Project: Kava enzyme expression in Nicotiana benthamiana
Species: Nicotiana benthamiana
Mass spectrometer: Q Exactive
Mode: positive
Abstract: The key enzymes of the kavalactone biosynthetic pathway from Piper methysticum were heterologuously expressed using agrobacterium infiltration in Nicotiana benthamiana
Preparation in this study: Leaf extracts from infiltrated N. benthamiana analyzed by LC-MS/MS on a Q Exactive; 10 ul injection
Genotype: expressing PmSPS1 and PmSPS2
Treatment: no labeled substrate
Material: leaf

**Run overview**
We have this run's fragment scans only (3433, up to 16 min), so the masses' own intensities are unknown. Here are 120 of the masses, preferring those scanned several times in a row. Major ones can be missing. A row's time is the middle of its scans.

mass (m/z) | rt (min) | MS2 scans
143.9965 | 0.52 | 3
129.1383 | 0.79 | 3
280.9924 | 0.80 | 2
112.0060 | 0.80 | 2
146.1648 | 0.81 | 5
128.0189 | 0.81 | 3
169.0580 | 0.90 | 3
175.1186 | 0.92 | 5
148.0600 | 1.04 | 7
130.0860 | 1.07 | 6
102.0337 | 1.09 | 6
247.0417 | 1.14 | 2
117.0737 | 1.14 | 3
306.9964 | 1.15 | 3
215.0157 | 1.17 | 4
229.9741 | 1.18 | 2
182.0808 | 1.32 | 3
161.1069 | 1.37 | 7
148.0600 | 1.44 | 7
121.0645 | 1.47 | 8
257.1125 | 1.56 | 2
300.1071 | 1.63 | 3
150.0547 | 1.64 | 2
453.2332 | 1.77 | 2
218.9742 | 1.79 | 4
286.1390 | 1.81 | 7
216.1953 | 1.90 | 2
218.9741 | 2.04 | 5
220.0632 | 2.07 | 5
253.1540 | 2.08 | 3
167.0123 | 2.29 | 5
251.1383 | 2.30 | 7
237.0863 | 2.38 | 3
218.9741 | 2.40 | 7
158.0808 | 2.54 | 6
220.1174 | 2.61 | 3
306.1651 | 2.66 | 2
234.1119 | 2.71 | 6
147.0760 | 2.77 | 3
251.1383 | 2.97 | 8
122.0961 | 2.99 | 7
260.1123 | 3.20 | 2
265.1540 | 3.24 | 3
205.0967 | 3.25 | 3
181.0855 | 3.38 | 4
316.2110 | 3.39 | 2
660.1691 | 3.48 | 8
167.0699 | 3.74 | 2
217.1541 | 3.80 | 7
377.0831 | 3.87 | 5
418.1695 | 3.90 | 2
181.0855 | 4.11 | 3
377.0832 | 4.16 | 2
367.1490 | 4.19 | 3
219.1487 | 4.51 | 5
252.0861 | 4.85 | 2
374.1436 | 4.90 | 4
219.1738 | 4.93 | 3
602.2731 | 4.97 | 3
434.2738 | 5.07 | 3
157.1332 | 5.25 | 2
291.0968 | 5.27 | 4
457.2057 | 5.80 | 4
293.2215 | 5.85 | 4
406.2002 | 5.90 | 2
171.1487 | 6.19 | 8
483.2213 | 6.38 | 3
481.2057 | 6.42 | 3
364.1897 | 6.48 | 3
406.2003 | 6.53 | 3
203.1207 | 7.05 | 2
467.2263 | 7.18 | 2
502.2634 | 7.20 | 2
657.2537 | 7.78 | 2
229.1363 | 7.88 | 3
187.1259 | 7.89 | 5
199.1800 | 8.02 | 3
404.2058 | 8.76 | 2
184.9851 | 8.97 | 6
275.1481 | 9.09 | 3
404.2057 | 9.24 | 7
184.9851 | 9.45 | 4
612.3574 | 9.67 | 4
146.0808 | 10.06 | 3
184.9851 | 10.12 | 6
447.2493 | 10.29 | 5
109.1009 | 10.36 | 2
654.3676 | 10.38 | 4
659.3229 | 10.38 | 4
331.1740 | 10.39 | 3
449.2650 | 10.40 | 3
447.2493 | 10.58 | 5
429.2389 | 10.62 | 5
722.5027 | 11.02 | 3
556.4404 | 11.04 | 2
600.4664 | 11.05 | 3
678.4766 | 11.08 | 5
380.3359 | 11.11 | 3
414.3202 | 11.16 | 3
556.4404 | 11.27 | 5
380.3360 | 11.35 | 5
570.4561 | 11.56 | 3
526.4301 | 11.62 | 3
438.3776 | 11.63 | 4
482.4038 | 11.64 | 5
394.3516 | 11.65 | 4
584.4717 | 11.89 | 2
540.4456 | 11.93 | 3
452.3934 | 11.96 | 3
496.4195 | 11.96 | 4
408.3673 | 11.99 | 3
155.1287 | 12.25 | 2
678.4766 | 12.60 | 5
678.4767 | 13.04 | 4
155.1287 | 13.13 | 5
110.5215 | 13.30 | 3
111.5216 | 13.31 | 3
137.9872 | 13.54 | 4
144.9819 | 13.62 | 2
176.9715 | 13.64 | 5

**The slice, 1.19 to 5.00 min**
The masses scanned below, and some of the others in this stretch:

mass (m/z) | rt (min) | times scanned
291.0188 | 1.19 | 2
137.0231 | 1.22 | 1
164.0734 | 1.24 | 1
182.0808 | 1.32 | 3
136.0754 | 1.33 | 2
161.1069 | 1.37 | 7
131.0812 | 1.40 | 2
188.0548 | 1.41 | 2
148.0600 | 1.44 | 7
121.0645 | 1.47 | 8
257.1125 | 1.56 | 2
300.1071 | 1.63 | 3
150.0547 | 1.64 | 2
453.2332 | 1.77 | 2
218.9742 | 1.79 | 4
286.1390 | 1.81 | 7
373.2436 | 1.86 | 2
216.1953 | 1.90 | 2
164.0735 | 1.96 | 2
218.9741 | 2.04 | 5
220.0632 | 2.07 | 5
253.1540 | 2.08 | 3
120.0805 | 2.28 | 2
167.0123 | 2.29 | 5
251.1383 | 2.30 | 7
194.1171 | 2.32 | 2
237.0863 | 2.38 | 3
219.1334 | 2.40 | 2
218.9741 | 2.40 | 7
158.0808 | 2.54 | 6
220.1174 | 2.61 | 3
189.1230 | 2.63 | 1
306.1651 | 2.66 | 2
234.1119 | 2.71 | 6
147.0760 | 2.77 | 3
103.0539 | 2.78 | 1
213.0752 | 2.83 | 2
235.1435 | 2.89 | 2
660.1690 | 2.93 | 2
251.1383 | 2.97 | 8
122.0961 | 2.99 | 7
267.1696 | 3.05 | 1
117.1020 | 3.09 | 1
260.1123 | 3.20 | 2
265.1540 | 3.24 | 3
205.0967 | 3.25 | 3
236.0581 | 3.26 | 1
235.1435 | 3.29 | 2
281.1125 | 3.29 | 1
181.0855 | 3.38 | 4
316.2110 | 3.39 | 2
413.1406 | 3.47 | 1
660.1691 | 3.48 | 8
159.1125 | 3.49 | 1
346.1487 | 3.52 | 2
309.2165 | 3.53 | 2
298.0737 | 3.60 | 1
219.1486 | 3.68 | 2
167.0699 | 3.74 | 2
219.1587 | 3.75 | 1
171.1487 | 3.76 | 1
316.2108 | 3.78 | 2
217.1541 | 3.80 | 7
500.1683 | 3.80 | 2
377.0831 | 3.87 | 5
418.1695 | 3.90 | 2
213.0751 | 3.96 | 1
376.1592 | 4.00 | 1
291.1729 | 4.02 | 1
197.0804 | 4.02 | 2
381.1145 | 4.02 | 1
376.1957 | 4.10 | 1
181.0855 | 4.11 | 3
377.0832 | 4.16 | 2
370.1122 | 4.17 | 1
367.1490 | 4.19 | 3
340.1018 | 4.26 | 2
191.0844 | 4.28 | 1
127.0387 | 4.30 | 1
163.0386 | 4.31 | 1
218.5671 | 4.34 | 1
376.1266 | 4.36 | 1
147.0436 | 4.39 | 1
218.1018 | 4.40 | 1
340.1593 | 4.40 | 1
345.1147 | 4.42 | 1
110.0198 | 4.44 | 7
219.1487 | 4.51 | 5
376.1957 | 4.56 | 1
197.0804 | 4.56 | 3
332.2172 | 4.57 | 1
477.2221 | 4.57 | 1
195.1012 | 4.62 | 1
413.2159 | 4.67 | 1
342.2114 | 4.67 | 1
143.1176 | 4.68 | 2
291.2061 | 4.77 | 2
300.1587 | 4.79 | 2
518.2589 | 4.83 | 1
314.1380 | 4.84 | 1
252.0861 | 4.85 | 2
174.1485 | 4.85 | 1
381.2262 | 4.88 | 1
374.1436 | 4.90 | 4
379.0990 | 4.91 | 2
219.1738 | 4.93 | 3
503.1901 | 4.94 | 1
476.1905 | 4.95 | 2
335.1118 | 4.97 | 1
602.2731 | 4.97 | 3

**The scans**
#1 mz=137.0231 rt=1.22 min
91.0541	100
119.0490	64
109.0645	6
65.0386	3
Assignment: Not annotated.

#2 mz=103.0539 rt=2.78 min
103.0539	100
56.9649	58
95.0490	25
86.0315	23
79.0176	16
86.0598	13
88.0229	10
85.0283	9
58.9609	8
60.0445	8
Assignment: Best ion formula, uncertain: C8H7+. The call may need more than this one scan. Some main peaks are unassigned, so the spectrum may be mixed.

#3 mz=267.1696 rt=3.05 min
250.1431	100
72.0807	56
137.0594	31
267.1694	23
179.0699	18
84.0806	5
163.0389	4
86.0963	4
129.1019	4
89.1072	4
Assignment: Likely COc1cc(CCC(=O)NCCCCN)ccc1O (C14H22N2O3, [M+H]+). Estimated probability 0.76.
Structure candidates for C14H22N2O3 [M+H]+, most likely first:
COc1cc(CCC(=O)NCCCCN)ccc1O, p=76%
something else, p=24%
Fragment ions:
267.1694: precursor
250.1431: C14H20NO3+ (NH3 lost)
179.0699: C10H11O3+ (*C(=O)CCc1ccc(O)c(OC)c1)
137.0594: C8H9O2+ (*Cc1ccc(O)c(OC)c1)
86.0963: C5H12N+
84.0806: C5H10N+
72.0807: C4H10N+ (*CCCCN)

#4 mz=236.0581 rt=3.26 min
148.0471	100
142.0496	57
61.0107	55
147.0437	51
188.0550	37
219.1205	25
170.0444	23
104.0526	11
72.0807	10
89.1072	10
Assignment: Likely formula C8H13NO5S ([M+H]+, ion C8H14NO5S+). Estimated probability 0.97.
Structure candidates for C8H13NO5S [M+H]+, most likely first:
2-[(2-carboxyacetyl)amino]-4-methylsulfanylbutanoic acid, CSCCC(NC(=O)CC(=O)O)C(=O)O (in silico), p=15%
CSCCC(NC(=O)C(=O)CO)C(=O)O (in silico), p=3%
something else, p=82%
Fragment ions:
188.0550: C7H10NO5+ (CH4S lost)
170.0444: C7H8NO4+
142.0496: C6H8NO3+ (C2H6O2S lost)
104.0526: C4H10NS+
72.0807: C4H10N+
61.0107: C2H5S+

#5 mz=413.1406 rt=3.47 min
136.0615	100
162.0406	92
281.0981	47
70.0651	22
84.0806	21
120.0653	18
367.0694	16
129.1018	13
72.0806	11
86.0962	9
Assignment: Likely N6-Threonylcarbamoyladenosine, CC(O)C(NC(=O)Nc1ncnc2c1ncn2C1OC(CO)C(O)C1O)C(=O)O (C15H20N6O8, [M+H]+). Estimated probability 0.73.
Structure candidates for C15H20N6O8 [M+H]+, most likely first:
N6-Threonylcarbamoyladenosine, CC(O)C(NC(=O)Nc1ncnc2c1ncn2C1OC(CO)C(O)C1O)C(=O)O, p=73%
something else, p=27%
Fragment ions:
162.0406: C6H4N5O+
136.0615: C5H6N5+ protonated adenine
129.1018: C6H13N2O+
120.0653: C4H10NO3+ (*NC(C(=O)O)C(C)O)
86.0962: C5H12N+
84.0806: C5H10N+
72.0806: C4H10N+
70.0651: C4H8N+

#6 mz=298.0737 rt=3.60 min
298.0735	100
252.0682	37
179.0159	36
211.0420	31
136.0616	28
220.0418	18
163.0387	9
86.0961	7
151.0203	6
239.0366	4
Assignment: Best ion formula, uncertain: C13H16NO5S+. Estimated probability 0.76.
Fragment ions:
298.0735: precursor
252.0682: C12H14NO3S+ (CH2O2 lost)
239.0366: C11H11O4S+ (C2H5NO lost)
220.0418: C11H10NO2S+ (C2H6O3 lost)
211.0420: C10H11O3S+ (C3H5NO2 lost)
179.0159: C9H7O2S+
163.0387: C9H7O3+
151.0203: C8H7OS+
86.0961: C5H12N+

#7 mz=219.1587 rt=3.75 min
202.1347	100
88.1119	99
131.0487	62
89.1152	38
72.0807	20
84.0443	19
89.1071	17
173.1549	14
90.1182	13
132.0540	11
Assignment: Small ions: 89.1071 C4H13N2+, 88.1119 C5H14N+, 72.0807 C4H10N+.

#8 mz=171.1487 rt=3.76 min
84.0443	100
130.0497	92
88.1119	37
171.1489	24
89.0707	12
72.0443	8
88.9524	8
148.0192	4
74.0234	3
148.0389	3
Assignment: Best ion formula, uncertain: C9H19N2O+. Possibly formed in the source. Estimated probability 0.81.
Fragment ions:
171.1489: precursor
89.0707: C3H9N2O+ (C6H10 lost)
88.1119: C5H14N+ (C4H5NO lost)
84.0443: C4H6NO+ (C5H13N lost)
72.0443: C3H6NO+ (C6H13N lost)

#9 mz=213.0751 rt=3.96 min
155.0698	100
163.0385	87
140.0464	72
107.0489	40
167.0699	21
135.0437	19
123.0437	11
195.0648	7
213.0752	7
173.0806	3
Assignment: [M+H]+ of C10H12O5; a weak lead is Danielone, COc1cc(C(=O)CO)cc(OC)c1O or something close to it. Estimated probability 0.53.
Structure candidates for C10H12O5 [M+H]+, most likely first:
Danielone, COc1cc(C(=O)CO)cc(OC)c1O, p=44%
something else, p=56%
Fragment ions:
213.0752: precursor
195.0648: C10H11O4+ (H2O lost)
167.0699: C9H11O3+ (CH2O2 lost)
163.0385: C9H7O3+
155.0698: C8H11O3+ (C2H2O2 lost)
140.0464: C7H8O3+•
135.0437: C8H7O2+ (C2H6O3 lost)
123.0437: C7H7O2+ (C3H6O3 lost)
107.0489: C7H7O+

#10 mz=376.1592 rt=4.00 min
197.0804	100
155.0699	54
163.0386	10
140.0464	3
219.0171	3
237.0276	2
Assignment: [M+NH4]+ of C16H22O9; a weak lead is COc1cc(C(C)=O)cc(OC)c1OC1OC(CO)C(O)C(O)C1O or something close to it. Estimated probability 0.51.
Structure candidates for C16H22O9 [M+NH4]+, most likely first:
COc1cc(C(C)=O)cc(OC)c1OC1OC(CO)C(O)C(O)C1O, p=38%
something else, p=62%
Fragment ions:
197.0804: C10H13O4+
163.0386: C9H7O3+
155.0699: C8H11O3+

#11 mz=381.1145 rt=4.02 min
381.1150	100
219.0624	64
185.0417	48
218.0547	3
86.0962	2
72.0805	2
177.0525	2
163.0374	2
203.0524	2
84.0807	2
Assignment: Comes out with scan 10, and the two masses fit one molecule, C16H22O9, as [M+NH4]+ there and [M+Na]+ here. [M+Na]+ of C16H22O9; a weak lead is COc1cc(C(C)=O)cc(OC)c1OC1OC(CO)C(O)C(O)C1O or something close to it. Estimated probability 0.51. Class: Organooxygen compounds.
Structure candidates for C16H22O9 [M+Na]+, most likely first:
COc1cc(C(C)=O)cc(OC)c1OC1OC(CO)C(O)C(O)C1O, p=16%
something else, p=84%
Fragment ions:
381.1150: precursor
219.0624: C10H12NaO4+
185.0417: C6H10NaO5+

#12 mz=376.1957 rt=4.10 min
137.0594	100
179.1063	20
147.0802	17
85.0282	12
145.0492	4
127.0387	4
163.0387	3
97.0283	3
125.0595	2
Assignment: [M+NH4]+ of C17H26O8; a weak lead is COc1cc(CCC(C)O)ccc1OC1OC(CO)C(O)C(O)C1O or something close to it. Estimated probability 0.53. Class: Organooxygen compounds.
Structure candidates for C17H26O8 [M+NH4]+, most likely first:
COc1cc(CCC(C)O)ccc1OC1OC(CO)C(O)C(O)C1O, p=23%
something else, p=77%
Fragment ions:
179.1063: C11H15O2+
147.0802: C10H11O+
145.0492: C6H9O4+
137.0594: C8H9O2+
85.0282: C4H5O2+

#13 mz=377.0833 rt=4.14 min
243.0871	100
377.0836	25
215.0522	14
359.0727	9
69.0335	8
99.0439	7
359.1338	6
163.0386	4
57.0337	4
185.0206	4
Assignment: Composition C16H18NaO9+; not identified further. Possibly formed in the source.

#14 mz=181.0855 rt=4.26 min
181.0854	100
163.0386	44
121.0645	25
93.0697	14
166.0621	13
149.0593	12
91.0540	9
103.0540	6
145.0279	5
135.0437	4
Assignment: Composition C10H13O3+; not identified further. Estimated probability 1.00.
Structure candidates for C10H14O4 [M+H-H2O]+, most likely first:
1-(4-hydroxy-3,5-dimethoxyphenyl)ethanol, COc1cc(C(C)O)cc(OC)c1O, p=8%
4-(2-hydroxyethyl)-2,6-dimethoxyphenol, COc1cc(CCO)cc(OC)c1O, p=3%
something else, p=89%
Fragment ions:
181.0854: precursor
166.0621: C9H10O3+•
149.0593: C9H9O2+ (CH4O lost)
135.0437: C8H7O2+ (C2H6O lost)
121.0645: C8H9O+ (C2H4O2 lost)
103.0540: C8H7+ (C2H6O3 lost)
93.0697: C7H9+ (C3H4O3 lost)
91.0540: C7H7+ (C3H6O3 lost)

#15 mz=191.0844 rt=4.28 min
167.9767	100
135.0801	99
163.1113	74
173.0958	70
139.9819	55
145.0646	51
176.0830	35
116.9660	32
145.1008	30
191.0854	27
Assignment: Best ion formula, uncertain: C7H15N2O2S+. This scan alone may not settle the call.

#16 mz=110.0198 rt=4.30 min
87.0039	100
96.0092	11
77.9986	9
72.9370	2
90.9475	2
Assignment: Reads as inorganic or metal-containing ion. This scan alone may not settle the call. Estimated probability 0.90.

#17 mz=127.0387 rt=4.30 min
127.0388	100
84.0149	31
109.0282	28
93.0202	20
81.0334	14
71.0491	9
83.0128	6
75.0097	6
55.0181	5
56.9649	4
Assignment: Composition C6H7O3+; not identified further.

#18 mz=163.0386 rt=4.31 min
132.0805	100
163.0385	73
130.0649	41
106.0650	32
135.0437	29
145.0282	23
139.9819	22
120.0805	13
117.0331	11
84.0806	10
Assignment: Losses from the precursor: H2O to 145.0282, CO to 135.0437, CH2O2 to 117.0331. Small ions: 84.0806 C5H10N+.

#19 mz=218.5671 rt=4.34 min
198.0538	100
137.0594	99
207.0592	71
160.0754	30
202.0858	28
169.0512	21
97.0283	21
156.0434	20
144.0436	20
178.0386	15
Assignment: Unassigned.

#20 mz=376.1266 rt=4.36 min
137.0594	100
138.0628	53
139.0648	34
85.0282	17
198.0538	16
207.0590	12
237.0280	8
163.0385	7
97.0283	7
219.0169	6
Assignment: Small ions: 137.0594 C8H9O2+, 97.0283 C5H5O2+, 85.0282 C4H5O2+.

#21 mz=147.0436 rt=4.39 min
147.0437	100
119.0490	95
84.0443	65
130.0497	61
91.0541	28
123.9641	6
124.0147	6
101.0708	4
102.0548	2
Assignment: Composition C9H7O2+; not identified further.

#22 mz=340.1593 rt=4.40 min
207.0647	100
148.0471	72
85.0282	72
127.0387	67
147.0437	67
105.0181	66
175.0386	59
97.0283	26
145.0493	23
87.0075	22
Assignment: Best ion formula, uncertain: C13H26NO9+. Estimated probability 0.58.
Fragment ions:
207.0647: C11H11O4+
175.0386: C10H7O3+
147.0437: C9H7O2+
145.0493: C6H9O4+
127.0387: C6H7O3+
105.0181: C3H5O4+
97.0283: C5H5O2+
87.0075: C3H3O3+
85.0282: C4H5O2+

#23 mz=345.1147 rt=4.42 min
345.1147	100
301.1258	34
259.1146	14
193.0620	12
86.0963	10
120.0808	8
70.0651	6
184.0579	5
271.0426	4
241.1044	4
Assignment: Losses from the precursor: CO2 to 301.1258, C3H2O3 to 259.1146. Small ions: 120.0808 C8H10N+, 86.0963 C5H12N+, 70.0651 C4H8N+.

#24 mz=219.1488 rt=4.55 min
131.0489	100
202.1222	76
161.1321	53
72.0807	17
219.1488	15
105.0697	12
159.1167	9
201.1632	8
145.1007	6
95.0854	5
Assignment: [M+H]+ of C13H18N2O; a weak lead is Cinnamoyl putrescin, NCCCCNC(=O)C=Cc1ccccc1 or something close to it. Estimated probability 0.61.
Structure candidates for C13H18N2O [M+H]+, most likely first:
Cinnamoyl putrescin, NCCCCNC(=O)C=Cc1ccccc1, p=48%
something else, p=52%
Fragment ions:
219.1488: precursor
202.1222: C13H16NO+ (NH3 lost)
161.1321: C12H17+ (CH2N2O lost)
159.1167: C12H15+ (CH4N2O lost)
145.1007: C11H13+ (C2H6N2O lost)
131.0489: C9H7O+ (C4H12N2 lost)
105.0697: C8H9+
95.0854: C7H11+
72.0807: C4H10N+

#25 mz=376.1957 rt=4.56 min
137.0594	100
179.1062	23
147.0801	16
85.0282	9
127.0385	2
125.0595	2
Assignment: [M+NH4]+ of C17H26O8; a weak lead is COc1cc(CCC(C)O)ccc1OC1OC(CO)C(O)C(O)C1O or something close to it. Estimated probability 0.53.
Structure candidates for C17H26O8 [M+NH4]+, most likely first:
COc1cc(CCC(C)O)ccc1OC1OC(CO)C(O)C(O)C1O, p=19%
something else, p=81%
Fragment ions:
179.1062: C11H15O2+
147.0801: C10H11O+
137.0594: C8H9O2+
85.0282: C4H5O2+

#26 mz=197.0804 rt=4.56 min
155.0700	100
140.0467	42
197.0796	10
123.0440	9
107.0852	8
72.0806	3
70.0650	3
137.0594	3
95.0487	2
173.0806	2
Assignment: [M+H]+ of C10H12O4; a weak lead is 3',5'-Dimethoxy-4'-hydroxyacetophenone, COc1cc(C(C)=O)cc(OC)c1O or something close to it. Estimated probability 0.65. Class: Organooxygen compounds.
Structure candidates for C10H12O4 [M+H]+, most likely first:
3',5'-Dimethoxy-4'-hydroxyacetophenone, COc1cc(C(C)=O)cc(OC)c1O, p=28%
1-(3-hydroxy-4,5-dimethoxyphenyl)ethanone, COc1cc(C(C)=O)cc(O)c1OC, p=3%
something else, p=69%
Fragment ions:
197.0796: precursor
155.0700: C8H11O3+ (C2H2O lost)
140.0467: C7H8O3+•
123.0440: C7H7O2+ (C3H6O2 lost)
107.0852: C8H11+ (C2H2O4 lost)

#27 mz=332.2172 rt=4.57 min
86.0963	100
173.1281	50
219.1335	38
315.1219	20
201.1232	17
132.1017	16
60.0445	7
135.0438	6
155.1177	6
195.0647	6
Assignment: Likely formula C15H29N3O5 ([M+H]+, ion C15H30N3O5+). Estimated probability 0.98.
Structure candidates for C15H29N3O5 [M+H]+, most likely first:
Ile-Ser-Ile, CCC(C)C(N)C(=O)NC(CO)C(=O)NC(C(=O)O)C(C)CC, p=11%
Leu-Ser-Leu, CC(C)CC(N)C(=O)NC(CO)C(=O)NC(CC(C)C)C(=O)O, p=6%
Ile-Ser-Leu, CCC(C)C(N)C(=O)NC(CO)C(=O)NC(CC(C)C)C(=O)O, p=4%
Leu-Ser-Ile, CCC(C)C(NC(=O)C(CO)NC(=O)C(N)CC(C)C)C(=O)O, p=4%
something else, p=75%
Fragment ions:
219.1335: C9H19N2O4+
201.1232: C9H17N2O3+
173.1281: C8H17N2O2+
155.1177: C8H15N2O+
135.0438: C8H7O2+
132.1017: C6H14NO2+
86.0963: C5H12N+
60.0445: C2H6NO+

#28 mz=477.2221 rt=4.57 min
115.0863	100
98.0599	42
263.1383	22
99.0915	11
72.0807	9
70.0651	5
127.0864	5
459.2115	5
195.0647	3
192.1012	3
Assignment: Likely formula C24H32N2O8 ([M+H]+, ion C24H33N2O8+). Estimated probability 0.89.
Fragment ions:
459.2115: C24H31N2O7+ (H2O lost)
263.1383: C14H19N2O3+
127.0864: C6H11N2O+
115.0863: C5H11N2O+
99.0915: C5H11N2+
98.0599: C5H8NO+
72.0807: C4H10N+
70.0651: C4H8N+

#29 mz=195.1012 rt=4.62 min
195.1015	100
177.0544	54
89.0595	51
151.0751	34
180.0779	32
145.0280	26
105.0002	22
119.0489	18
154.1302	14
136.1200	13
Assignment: Best ion formula, uncertain: C11H15O3+. Estimated probability 0.80.
Fragment ions:
195.1015: precursor
180.0779: C10H12O3+•
151.0751: C9H11O2+ (C2H4O lost)
119.0489: C8H7O+ (C3H8O2 lost)

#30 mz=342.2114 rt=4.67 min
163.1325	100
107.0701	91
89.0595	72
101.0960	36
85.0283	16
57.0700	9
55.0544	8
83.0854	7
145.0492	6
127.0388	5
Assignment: Likely CCCCOCCOCCOC1OC(CO)C(O)C(O)C1O or a close isomer (C14H28O8, [M+NH4]+). Estimated probability 0.74.
Fragment ions:
163.1325: C8H19O3+
145.0492: C6H9O4+
127.0388: C6H7O3+
107.0701: C4H11O3+
101.0960: C6H13O+
89.0595: C4H9O2+
85.0283: C4H5O2+
83.0854: C6H11+
57.0700: C4H9+
55.0544: C4H7+

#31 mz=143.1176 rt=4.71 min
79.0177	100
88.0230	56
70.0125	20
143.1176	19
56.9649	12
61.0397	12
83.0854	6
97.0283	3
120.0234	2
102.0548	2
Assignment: Composition C7H15N2O+; not identified further. This scan alone may not settle the call. Some main peaks are unassigned, so the spectrum may be mixed.

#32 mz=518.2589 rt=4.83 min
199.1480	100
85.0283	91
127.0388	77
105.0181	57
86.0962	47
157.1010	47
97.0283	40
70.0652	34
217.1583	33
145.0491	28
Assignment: Composition C24H40NO11+; not identified further. Estimated probability 1.00.
Fragment ions:
217.1583: C15H21O+
199.1480: C15H19+
157.1010: C12H13+
145.0491: C6H9O4+
127.0388: C6H7O3+
105.0181: C3H5O4+
97.0283: C5H5O2+
85.0283: C4H5O2+

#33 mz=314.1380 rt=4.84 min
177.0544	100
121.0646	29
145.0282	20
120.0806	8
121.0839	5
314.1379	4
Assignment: Composition C18H20NO4+; not identified further. Estimated probability 1.00. Class: Phenols.
Fragment ions:
314.1379: precursor
177.0544: C10H9O3+
145.0282: C9H5O2+
121.0646: C8H9O+
120.0806: C8H10N+

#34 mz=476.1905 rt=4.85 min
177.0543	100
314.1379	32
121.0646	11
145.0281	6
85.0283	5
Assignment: Likely formula C24H29NO9 ([M+H]+, ion C24H30NO9+). Estimated probability 1.00. Class: Organooxygen compounds.
Structure candidates for C24H29NO9 [M+H]+, most likely first:
COc1cc(C=CC(=O)NCCc2ccc(O)cc2)ccc1OC1OC(CO)C(O)C(O)C1O, p=47%
N-feruloyl tyramine-4-O-glucoside, COc1cc(C=CC(=O)NCCc2ccc(OC3OC(CO)C(O)C(O)C3O)cc2)ccc1O, p=30%
something else, p=23%
Fragment ions:
314.1379: C18H20NO4+
177.0543: C10H9O3+
145.0281: C9H5O2+
121.0646: C8H9O+
85.0283: C4H5O2+

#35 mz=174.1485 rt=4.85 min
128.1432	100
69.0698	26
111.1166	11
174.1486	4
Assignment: Likely formula C9H19NO2 ([M+H]+, ion C9H20NO2+). Estimated probability 0.99. Class: Carboxylic acids and derivatives.
Structure candidates for C9H19NO2 [M+H]+, most likely first:
2-Amino-7-methyloctanoic acid, CC(C)CCCCC(N)C(=O)O, p=7%
2-Aminononanoic acid, CCCCCCCC(N)C(=O)O, p=6%
something else, p=87%
Fragment ions:
174.1486: precursor
128.1432: C8H18N+ (CH2O2 lost)
111.1166: C8H15+ (CH5NO2 lost)
69.0698: C5H9+

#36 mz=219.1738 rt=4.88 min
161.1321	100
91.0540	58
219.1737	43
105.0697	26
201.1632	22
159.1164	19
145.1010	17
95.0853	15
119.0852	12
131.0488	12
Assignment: Composition C15H23O+; not identified further. Estimated probability 1.00.
Fragment ions:
219.1737: precursor
201.1632: C15H21+ (H2O lost)
161.1321: C12H17+ (C3H6O lost)
159.1164: C12H15+ (C3H8O lost)
145.1010: C11H13+ (C4H10O lost)
119.0852: C9H11+
105.0697: C8H9+
95.0853: C7H11+
91.0540: C7H7+

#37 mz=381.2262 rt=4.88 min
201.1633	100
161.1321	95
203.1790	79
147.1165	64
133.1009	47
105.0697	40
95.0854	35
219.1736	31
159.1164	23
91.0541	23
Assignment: Composition C21H33O6+; not identified further. Estimated probability 0.99.
Fragment ions:
219.1736: C15H23O+
203.1790: C15H23+
201.1633: C15H21+
161.1321: C12H17+
159.1164: C12H15+
147.1165: C11H15+
133.1009: C10H13+
105.0697: C8H9+
95.0854: C7H11+
91.0541: C7H7+

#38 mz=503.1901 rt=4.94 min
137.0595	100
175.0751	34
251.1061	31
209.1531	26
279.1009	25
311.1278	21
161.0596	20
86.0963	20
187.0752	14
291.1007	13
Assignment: Level 4: C26H31O10+.
Fragment ions:
311.1278: C19H19O4+
291.1007: C19H15O3+
279.1009: C18H15O3+
251.1061: C17H15O2+
209.1531: C13H21O2+
187.0752: C12H11O2+
175.0751: C11H11O2+
161.0596: C10H9O2+
137.0595: C8H9O2+

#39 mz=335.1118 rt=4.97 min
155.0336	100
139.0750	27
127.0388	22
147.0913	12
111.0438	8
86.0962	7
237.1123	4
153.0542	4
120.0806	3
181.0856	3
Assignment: Likely formula C17H18O7 ([M+H]+, ion C17H19O7+). Estimated probability 0.83.
Fragment ions:
155.0336: C7H7O4+
139.0750: C8H11O2+
127.0388: C6H7O3+
111.0438: C6H7O2+

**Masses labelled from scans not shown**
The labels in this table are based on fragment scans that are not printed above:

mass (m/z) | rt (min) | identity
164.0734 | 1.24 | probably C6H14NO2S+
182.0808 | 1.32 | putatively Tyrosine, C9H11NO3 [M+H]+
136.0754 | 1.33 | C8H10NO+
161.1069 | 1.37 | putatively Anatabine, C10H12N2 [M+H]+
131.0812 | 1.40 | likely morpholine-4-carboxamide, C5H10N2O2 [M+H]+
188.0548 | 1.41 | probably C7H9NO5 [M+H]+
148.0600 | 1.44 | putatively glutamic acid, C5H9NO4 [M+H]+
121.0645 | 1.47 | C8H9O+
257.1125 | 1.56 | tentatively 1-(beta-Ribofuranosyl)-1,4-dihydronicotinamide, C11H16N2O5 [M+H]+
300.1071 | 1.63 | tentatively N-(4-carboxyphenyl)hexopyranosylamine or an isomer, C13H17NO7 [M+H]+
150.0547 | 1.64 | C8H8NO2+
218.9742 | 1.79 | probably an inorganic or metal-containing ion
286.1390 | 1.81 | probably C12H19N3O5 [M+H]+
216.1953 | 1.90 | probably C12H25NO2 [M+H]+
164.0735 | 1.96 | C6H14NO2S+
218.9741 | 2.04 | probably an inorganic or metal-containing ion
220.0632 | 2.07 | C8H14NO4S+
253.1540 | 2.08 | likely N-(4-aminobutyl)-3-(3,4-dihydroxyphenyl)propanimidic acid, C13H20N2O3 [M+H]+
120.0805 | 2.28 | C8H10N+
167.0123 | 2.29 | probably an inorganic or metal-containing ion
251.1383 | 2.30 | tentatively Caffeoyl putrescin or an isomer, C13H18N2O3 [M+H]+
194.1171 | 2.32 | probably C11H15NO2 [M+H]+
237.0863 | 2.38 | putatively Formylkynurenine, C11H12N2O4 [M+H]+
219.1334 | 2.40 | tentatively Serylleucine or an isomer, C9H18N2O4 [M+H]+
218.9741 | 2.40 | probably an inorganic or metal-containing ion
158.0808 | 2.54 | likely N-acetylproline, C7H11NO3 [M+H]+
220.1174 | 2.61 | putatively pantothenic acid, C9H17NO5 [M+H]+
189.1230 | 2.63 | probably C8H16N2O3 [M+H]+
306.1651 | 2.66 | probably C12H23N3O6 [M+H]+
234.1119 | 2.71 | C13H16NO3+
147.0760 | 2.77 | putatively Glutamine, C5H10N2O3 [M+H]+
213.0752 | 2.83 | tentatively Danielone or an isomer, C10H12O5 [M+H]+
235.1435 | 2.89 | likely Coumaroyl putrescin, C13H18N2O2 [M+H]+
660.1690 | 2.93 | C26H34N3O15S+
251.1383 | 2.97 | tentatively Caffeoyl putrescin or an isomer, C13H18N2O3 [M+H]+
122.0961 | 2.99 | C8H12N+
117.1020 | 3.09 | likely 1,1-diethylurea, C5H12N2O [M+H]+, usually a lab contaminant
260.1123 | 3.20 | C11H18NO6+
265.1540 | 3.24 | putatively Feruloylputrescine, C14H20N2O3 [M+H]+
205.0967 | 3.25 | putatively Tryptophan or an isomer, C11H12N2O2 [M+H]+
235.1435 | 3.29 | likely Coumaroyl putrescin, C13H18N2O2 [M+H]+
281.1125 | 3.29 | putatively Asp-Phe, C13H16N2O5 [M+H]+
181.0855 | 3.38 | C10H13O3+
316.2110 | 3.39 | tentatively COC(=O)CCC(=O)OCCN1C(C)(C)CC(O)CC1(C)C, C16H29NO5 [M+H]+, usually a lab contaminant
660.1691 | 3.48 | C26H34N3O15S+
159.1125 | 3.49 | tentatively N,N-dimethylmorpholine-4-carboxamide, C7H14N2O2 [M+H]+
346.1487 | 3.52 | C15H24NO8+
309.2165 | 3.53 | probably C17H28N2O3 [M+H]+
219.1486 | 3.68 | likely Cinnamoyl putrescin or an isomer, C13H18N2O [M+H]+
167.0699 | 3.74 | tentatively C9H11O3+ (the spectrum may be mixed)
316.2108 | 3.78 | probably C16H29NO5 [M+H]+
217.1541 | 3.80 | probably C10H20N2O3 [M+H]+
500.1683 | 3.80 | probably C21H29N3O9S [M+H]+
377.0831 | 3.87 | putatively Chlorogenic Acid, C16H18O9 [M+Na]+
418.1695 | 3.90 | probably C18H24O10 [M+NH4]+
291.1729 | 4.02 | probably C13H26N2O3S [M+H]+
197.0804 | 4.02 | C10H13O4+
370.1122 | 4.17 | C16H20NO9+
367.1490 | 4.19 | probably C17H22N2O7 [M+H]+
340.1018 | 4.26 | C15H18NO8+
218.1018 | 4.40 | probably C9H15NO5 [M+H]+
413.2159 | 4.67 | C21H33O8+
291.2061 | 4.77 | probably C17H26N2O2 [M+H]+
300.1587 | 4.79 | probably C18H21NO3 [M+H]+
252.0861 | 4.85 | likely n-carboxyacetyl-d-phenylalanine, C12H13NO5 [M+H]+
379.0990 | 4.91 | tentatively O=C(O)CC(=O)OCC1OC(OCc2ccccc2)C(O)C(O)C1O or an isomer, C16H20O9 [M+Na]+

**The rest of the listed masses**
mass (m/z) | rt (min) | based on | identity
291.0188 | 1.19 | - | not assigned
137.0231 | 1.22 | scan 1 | not assigned
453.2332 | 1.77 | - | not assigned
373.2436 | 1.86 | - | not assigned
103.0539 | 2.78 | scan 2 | tentatively C8H7+ (the spectrum may be mixed)
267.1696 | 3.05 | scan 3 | likely COc1cc(CCC(=O)NCCCCN)ccc1O, C14H22N2O3 [M+H]+
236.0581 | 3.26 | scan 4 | probably C8H13NO5S [M+H]+
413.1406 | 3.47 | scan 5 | likely N6-Threonylcarbamoyladenosine, C15H20N6O8 [M+H]+
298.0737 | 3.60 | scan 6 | tentatively C13H16NO5S+
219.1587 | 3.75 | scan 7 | not assigned
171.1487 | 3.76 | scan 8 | tentatively C9H19N2O+
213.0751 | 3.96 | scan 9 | tentatively Danielone or an isomer, C10H12O5 [M+H]+
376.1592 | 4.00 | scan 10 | tentatively COc1cc(C(C)=O)cc(OC)c1OC1OC(CO)C(O)C(O)C1O or an isomer, C16H22O9 [M+NH4]+
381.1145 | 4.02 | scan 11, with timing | probably [M+Na]+ of the molecule that gives 376.1592 (tentatively COc1cc(C(C)=O)cc(OC)c1OC1OC(CO)C(O)C(O)C1O or an isomer)
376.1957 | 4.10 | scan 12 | tentatively COc1cc(CCC(C)O)ccc1OC1OC(CO)C(O)C(O)C1O or an isomer, C17H26O8 [M+NH4]+
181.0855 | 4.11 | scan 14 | C10H13O3+
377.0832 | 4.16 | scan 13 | probably C16H18NaO9+
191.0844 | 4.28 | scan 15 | tentatively C7H15N2O2S+
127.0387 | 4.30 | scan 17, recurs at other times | probably C6H7O3+ (perhaps background, or a peak's tail)
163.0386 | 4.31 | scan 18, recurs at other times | not assigned (perhaps background, or a peak's tail)
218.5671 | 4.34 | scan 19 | not assigned
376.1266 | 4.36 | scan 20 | not assigned
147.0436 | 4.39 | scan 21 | probably C9H7O2+
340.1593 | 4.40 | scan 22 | tentatively C13H26NO9+
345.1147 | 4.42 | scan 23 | not assigned
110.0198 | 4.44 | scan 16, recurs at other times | probably an inorganic or metal-containing ion (perhaps background, or a peak's tail)
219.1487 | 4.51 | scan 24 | tentatively Cinnamoyl putrescin or an isomer, C13H18N2O [M+H]+
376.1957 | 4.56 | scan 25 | tentatively COc1cc(CCC(C)O)ccc1OC1OC(CO)C(O)C(O)C1O or an isomer, C17H26O8 [M+NH4]+
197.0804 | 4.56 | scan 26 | tentatively 3',5'-Dimethoxy-4'-hydroxyacetophenone or an isomer, C10H12O4 [M+H]+
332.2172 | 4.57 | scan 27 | probably C15H29N3O5 [M+H]+
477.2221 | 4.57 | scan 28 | probably C24H32N2O8 [M+H]+
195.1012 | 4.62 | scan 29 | tentatively C11H15O3+
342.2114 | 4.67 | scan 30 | likely CCCCOCCOCCOC1OC(CO)C(O)C(O)C1O or an isomer, C14H28O8 [M+NH4]+, usually a lab contaminant
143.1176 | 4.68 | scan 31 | probably C7H15N2O+ (the spectrum may be mixed)
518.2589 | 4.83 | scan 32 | C24H40NO11+
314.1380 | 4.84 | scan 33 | C18H20NO4+
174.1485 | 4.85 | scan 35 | probably C9H19NO2 [M+H]+
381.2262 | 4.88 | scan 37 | C21H33O6+
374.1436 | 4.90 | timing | probably [M+NH4]+ of the molecule that gives 379.0990 (tentatively O=C(O)CC(=O)OCC1OC(OCc2ccccc2)C(O)C(O)C1O or an isomer)
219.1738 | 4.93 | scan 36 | C15H23O+
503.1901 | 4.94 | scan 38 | C26H31O10+
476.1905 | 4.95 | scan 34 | probably C24H29NO9 [M+H]+
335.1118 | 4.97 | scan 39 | probably C17H18O7 [M+H]+
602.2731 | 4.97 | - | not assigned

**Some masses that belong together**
- At 4.00 min, 2 masses probably come from one molecule, tentatively COc1cc(C(C)=O)cc(OC)c1OC1OC(CO)C(O)C(O)C1O or an isomer (C16H22O9): 376.1592 [M+NH4]+ and 381.1145 [M+Na]+.
- At 4.91 min, 2 masses probably come from one molecule, tentatively O=C(O)CC(=O)OCC1OC(OCc2ccccc2)C(O)C(O)C1O or an isomer (C16H20O9): 379.0990 [M+Na]+ and 374.1436 [M+NH4]+.